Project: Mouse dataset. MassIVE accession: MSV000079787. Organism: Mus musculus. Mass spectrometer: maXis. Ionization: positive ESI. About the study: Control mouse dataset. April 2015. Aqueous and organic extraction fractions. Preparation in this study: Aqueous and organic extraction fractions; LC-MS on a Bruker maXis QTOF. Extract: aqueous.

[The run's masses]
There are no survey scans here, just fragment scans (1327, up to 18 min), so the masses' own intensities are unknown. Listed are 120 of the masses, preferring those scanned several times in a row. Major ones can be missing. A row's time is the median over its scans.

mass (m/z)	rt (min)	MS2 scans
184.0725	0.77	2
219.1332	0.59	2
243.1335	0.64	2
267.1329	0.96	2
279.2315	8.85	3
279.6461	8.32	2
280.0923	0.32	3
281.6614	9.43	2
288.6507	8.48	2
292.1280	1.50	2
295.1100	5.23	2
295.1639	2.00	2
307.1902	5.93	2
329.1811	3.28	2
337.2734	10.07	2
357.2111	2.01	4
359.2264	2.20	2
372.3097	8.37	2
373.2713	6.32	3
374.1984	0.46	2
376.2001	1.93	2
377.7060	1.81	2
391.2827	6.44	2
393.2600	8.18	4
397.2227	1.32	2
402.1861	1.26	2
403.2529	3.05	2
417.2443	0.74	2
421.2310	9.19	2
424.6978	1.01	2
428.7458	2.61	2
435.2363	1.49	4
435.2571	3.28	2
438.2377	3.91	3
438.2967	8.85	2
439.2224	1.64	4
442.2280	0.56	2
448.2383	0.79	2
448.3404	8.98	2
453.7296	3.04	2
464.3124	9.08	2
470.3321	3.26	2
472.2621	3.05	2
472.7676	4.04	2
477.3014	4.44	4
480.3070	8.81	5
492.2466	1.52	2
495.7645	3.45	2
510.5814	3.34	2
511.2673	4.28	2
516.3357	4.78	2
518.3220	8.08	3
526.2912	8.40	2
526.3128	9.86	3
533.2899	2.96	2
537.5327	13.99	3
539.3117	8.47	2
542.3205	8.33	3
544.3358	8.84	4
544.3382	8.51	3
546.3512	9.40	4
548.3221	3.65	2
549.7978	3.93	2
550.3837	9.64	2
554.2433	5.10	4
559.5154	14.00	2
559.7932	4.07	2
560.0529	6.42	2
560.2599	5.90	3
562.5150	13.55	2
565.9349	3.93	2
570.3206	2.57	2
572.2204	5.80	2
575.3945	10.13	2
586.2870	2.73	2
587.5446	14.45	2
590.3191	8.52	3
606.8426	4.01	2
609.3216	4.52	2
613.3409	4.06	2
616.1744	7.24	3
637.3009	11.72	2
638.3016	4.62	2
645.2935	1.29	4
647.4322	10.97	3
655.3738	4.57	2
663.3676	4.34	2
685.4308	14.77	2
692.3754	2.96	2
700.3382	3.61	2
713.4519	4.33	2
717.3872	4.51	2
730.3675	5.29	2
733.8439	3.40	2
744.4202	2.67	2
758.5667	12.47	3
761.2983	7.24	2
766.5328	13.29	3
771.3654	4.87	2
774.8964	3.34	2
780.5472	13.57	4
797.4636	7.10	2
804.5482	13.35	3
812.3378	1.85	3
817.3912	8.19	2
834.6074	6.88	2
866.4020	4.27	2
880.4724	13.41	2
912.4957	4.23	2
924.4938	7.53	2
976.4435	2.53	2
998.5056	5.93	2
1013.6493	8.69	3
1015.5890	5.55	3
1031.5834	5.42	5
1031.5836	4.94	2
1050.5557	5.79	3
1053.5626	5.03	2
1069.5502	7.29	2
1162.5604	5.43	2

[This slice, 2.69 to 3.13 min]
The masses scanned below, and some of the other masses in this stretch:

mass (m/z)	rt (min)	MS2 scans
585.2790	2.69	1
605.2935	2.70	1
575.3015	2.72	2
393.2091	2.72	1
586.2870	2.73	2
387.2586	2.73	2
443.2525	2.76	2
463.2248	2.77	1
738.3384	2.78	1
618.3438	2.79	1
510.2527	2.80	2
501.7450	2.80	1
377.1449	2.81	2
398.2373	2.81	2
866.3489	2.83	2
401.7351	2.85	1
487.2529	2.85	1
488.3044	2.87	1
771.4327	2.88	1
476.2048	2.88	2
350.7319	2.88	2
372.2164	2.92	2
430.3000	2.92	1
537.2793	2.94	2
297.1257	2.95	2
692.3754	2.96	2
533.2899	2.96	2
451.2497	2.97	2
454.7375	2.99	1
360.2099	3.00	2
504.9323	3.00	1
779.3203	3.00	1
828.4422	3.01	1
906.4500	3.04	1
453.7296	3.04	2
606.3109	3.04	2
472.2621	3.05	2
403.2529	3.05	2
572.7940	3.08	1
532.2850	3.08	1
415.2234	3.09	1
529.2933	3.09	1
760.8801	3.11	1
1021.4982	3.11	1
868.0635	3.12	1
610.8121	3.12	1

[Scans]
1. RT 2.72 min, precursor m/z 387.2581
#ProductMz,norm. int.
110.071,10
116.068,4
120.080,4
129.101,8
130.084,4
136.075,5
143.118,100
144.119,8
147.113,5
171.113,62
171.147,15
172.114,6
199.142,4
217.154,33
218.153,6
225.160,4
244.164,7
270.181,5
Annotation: Likely formula C18H34N4O5 ([M+H]+, ion C18H35N4O5+). (p = 0.97). Class: Polypeptides.
Candidates for C18H34N4O5 [M+H]+, with the chance of each:
CC(N)C(=O)NC(C(=O)NC(C(=O)NC(C(=O)O)C(C)C)C(C)C)C(C)C (in silico): 0.16
something else: 0.84

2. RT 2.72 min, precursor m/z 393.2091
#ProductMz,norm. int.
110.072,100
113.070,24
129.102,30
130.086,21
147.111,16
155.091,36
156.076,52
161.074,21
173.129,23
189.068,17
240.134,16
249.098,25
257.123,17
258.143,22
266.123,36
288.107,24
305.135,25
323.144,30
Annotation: Low-mass fragments fit 147.111 C6H15N2O2+. Formula: undetermined. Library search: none.

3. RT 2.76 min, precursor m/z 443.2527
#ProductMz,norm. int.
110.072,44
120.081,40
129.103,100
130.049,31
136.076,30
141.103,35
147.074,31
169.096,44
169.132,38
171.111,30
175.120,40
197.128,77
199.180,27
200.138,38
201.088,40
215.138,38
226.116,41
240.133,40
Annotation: Formula: undetermined. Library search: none.

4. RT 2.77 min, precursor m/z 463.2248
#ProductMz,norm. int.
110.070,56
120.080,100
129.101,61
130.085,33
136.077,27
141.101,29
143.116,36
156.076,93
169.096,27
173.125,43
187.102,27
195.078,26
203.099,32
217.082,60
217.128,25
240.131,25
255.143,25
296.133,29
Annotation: Formula: undetermined. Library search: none.

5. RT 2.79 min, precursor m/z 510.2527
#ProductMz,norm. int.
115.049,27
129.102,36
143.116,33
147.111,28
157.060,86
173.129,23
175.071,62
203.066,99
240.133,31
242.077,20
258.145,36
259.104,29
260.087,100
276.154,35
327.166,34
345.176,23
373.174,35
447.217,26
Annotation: Low-mass fragments fit 147.111 C6H15N2O2+. Formula: undetermined. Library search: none.

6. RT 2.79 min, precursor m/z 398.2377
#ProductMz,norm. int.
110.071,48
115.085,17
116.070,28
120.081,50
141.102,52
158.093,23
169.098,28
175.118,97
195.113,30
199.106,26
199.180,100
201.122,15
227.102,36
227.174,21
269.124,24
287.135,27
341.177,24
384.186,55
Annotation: Low-mass fragments fit 116.070 C5H10NO2+, 115.085 C5H11N2O+. Formula: undetermined. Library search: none.

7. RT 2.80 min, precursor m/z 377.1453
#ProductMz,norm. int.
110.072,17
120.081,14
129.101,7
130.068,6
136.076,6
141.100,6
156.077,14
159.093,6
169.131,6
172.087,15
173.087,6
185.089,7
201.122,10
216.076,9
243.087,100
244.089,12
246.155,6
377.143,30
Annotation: Likely Riboflavin, Cc1cc2nc3c(=O)[nH]c(=O)nc-3n(CC(O)C(O)C(O)CO)c2cc1C (C17H20N4O6, [M+H]+). (p = 0.70). Class: Pteridines and derivatives.
Candidates for C17H20N4O6 [M+H]+, with the chance of each:
Riboflavin, Cc1cc2nc3c(=O)[nH]c(=O)nc-3n(CC(O)C(O)C(O)CO)c2cc1C: 0.70
Cc1cc2nc(-c3nnco3)c(=O)n(CC(O)C(O)C(O)CO)c2cc1C: 0.07
Cc1cccc2c1nc1c(=O)n(C)c(=O)nc-1n2CC(O)C(O)C(O)CO: 0.05
Cc1cc2nc3[nH]c(=O)n(CC(O)C(O)C(O)CO)c(=O)c3nc2cc1C: 0.05
something else: 0.13

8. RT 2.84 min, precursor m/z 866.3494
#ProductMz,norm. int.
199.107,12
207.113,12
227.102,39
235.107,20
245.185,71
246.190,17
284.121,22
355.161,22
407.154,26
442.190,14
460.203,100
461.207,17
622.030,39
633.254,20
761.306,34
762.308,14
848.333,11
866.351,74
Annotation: Peaks explained: 761.306 C33H45N8O13+, 245.185 C12H25N2O3+, 199.107 C9H15N2O3+. Tentative composition C36H52N9O16+. (p = 0.65)

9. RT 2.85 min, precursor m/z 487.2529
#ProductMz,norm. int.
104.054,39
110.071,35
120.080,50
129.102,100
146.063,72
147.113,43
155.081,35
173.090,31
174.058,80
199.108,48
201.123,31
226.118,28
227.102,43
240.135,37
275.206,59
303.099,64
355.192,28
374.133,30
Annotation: Formula: undetermined. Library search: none.

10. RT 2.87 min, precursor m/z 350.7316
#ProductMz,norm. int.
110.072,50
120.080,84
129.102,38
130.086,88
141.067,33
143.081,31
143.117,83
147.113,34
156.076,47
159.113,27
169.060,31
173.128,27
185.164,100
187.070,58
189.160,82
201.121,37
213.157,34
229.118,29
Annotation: Formula: undetermined. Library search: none.

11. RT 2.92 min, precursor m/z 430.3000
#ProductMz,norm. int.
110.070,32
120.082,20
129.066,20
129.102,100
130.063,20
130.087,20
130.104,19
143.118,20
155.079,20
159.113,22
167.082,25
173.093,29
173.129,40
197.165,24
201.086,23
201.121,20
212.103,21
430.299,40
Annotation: Low-mass fragments fit 130.087 C6H12NO2+. Formula: undetermined. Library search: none.

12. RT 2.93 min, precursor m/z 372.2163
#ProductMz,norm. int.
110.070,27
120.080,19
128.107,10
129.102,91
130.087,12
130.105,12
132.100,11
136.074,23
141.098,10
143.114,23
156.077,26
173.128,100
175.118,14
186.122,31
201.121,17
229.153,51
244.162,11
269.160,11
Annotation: Low-mass fragments fit 130.087 C6H12NO2+. Formula: undetermined. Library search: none.

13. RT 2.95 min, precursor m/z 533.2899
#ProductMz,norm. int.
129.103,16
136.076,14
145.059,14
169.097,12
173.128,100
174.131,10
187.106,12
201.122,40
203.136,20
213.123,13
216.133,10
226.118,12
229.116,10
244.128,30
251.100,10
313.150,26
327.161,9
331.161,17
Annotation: Assigned product ions: 244.128 C10H18N3O4+, 201.122 C9H17N2O3+, 173.128 C8H17N2O2+. Likely formula C22H40N6O9 ([M+H]+, ion C22H41N6O9+). (p = 0.74)

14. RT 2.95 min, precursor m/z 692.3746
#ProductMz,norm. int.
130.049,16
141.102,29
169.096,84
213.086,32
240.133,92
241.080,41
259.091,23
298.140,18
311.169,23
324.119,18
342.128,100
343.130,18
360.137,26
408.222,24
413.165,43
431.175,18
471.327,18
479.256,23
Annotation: Formula: undetermined. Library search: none.

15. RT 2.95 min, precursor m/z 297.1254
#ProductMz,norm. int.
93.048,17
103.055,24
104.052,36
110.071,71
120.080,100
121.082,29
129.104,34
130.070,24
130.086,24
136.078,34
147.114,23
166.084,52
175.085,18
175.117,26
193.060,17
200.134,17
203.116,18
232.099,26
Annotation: Likely formula C14H20N2O3S ([M+H]+, ion C14H21N2O3S+). A better scan would help confirm this. (p = 0.74)

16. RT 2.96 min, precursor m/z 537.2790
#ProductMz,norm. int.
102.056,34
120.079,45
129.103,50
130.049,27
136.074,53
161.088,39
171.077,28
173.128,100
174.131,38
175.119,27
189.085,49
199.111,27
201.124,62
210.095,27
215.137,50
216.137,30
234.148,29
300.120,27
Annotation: Low-mass fragments fit 102.056 C4H8NO2+. Formula: undetermined. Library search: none.

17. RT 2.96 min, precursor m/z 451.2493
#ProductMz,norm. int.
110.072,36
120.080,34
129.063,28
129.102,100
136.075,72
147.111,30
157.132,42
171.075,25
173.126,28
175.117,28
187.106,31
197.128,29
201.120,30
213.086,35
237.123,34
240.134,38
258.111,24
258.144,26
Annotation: Low-mass fragments fit 147.111 C6H15N2O2+. Formula: undetermined. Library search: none.

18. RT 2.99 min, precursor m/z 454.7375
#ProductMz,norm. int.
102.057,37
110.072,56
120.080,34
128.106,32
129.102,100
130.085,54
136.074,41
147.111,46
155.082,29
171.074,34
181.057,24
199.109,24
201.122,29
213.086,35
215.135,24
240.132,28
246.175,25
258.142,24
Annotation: Low-mass fragments fit 147.111 C6H15N2O2+. Formula: undetermined. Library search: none.

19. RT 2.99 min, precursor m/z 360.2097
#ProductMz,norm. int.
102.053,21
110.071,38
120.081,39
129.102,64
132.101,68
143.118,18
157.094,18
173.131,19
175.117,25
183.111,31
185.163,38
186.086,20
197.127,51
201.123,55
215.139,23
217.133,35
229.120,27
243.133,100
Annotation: Likely formula C16H29N3O6 ([M+H]+, ion C16H30N3O6+). A better scan would help confirm this. (p = 0.89).
Candidates for C16H29N3O6 [M+H]+, with the chance of each:
Val-Glu-Leu, CC(C)CC(NC(=O)C(CCC(=O)O)NC(=O)C(N)C(C)C)C(=O)O: 0.05
Val-Glu-Ile, CCC(C)C(NC(=O)C(CCC(=O)O)NC(=O)C(N)C(C)C)C(=O)O: 0.05
Glu-Val-Leu, CC(C)CC(NC(=O)C(NC(=O)C(N)CCC(=O)O)C(C)C)C(=O)O: 0.04
Glu-Val-Ile, CCC(C)C(NC(=O)C(NC(=O)C(N)CCC(=O)O)C(C)C)C(=O)O: 0.04
something else: 0.82

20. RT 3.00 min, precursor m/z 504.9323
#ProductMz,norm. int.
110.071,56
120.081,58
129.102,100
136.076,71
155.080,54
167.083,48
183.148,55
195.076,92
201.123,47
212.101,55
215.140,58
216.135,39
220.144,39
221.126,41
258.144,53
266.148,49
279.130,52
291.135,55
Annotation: Formula: undetermined. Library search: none.

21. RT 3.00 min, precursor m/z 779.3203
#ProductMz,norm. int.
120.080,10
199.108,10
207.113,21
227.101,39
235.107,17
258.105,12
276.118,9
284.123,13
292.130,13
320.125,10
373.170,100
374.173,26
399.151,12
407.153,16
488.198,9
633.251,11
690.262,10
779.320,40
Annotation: Likely formula C33H46N8O14 ([M+H]+, ion C33H47N8O14+). (p = 0.90). Class: Polypeptides.
Candidates for C33H46N8O14 [M+H]+, with the chance of each:
CC(NC(=O)CNC(=O)C(CCC(=O)O)NC(=O)C1CCCN1C(=O)C(CC(=O)O)NC(=O)CNC(=O)C(Cc1ccccc1)NC(=O)C(N)CO)C(=O)O (in silico): 0.13
something else: 0.87

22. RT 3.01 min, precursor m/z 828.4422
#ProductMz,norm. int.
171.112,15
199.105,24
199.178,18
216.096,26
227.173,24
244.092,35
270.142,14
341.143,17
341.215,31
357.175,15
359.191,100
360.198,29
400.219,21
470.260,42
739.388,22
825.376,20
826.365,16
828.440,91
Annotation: Formula: undetermined. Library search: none.

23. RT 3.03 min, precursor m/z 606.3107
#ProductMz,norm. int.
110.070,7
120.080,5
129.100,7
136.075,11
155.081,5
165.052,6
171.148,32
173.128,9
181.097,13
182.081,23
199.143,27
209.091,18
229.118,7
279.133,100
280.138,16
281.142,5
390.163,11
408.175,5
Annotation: Fragments: 279.133 C14H19N2O4+, 199.143 C10H19N2O2+, 182.081 C9H12NO3+, 171.148 C9H19N2O+. Likely formula C29H43N5O9 ([M+H]+, ion C29H44N5O9+). (p = 0.84).
Candidates for C29H43N5O9 [M+H]+, with the chance of each:
CC(C)C(N)C(=O)NC(C(=O)NC(CCC(=O)O)C(=O)N1CCCC1C(=O)NC(Cc1ccc(O)cc1)C(=O)O)C(C)C (in silico): 0.17
CC(C)CC(NC(=O)C(C)(C)N)C(=O)NC(CCC(=O)O)C(=O)N1CCCC1C(=O)NC(Cc1ccc(O)cc1)C(=O)O (in silico): 0.04
something else: 0.79

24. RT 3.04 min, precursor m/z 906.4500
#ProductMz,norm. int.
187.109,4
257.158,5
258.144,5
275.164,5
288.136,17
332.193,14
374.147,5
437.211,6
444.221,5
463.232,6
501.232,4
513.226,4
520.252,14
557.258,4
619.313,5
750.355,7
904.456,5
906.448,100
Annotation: Formula: undetermined. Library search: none.

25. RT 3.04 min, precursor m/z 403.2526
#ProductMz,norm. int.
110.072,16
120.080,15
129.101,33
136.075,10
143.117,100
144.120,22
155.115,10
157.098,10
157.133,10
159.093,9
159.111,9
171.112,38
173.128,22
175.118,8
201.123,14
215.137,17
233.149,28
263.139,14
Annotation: Likely formula C18H34N4O6 ([M+H]+, ion C18H35N4O6+). A better scan would help confirm this. (p = 0.87)

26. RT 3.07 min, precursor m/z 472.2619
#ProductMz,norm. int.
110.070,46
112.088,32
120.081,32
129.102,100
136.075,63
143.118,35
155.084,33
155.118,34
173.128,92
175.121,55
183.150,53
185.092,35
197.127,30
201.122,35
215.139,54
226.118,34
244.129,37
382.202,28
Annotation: Formula: undetermined. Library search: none.

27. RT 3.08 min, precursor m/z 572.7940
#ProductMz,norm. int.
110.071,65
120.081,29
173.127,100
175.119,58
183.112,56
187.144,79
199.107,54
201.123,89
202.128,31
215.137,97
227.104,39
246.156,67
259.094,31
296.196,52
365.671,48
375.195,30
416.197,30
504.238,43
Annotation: Formula: undetermined. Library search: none.

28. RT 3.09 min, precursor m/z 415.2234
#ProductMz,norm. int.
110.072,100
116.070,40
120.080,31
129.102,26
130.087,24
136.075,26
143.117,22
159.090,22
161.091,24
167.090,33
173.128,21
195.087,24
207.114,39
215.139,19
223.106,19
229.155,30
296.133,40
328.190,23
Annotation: Low-mass fragments fit 130.087 C6H12NO2+, 116.070 C5H10NO2+. Candidate ion formulas, none certain: C23H31N2O5+, score 0.09. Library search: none.

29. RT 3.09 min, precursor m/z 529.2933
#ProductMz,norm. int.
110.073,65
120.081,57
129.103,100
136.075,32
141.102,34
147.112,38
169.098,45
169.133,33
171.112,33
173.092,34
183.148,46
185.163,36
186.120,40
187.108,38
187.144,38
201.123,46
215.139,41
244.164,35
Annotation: Formula: undetermined. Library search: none.

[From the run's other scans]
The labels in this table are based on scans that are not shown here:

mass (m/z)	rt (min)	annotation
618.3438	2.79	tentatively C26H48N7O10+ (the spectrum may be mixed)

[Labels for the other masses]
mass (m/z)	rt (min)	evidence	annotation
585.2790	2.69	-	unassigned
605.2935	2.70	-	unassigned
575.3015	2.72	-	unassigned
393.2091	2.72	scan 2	unassigned
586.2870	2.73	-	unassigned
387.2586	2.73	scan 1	probably C18H34N4O5 [M+H]+
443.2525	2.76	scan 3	unassigned
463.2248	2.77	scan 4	unassigned
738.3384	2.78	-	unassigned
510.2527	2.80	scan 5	unassigned
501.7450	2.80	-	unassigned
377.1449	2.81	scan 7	likely Riboflavin, C17H20N4O6 [M+H]+
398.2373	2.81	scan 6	unassigned
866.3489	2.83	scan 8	tentatively C36H52N9O16+
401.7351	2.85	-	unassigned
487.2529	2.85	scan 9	unassigned
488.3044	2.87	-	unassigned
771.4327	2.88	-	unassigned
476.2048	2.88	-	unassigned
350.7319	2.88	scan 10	unassigned
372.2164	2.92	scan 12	unassigned
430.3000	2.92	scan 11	unassigned
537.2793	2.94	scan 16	unassigned
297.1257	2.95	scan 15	probably C14H20N2O3S [M+H]+
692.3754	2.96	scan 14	unassigned
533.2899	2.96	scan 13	probably C22H40N6O9 [M+H]+
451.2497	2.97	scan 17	unassigned
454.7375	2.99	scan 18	unassigned
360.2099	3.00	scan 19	probably C16H29N3O6 [M+H]+
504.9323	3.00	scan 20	unassigned
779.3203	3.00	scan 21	probably C33H46N8O14 [M+H]+
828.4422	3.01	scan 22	unassigned
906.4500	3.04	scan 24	unassigned
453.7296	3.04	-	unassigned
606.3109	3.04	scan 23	probably C29H43N5O9 [M+H]+
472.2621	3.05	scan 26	unassigned
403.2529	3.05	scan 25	probably C18H34N4O6 [M+H]+
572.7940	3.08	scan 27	unassigned
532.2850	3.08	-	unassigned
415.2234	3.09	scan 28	unassigned
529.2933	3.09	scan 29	unassigned
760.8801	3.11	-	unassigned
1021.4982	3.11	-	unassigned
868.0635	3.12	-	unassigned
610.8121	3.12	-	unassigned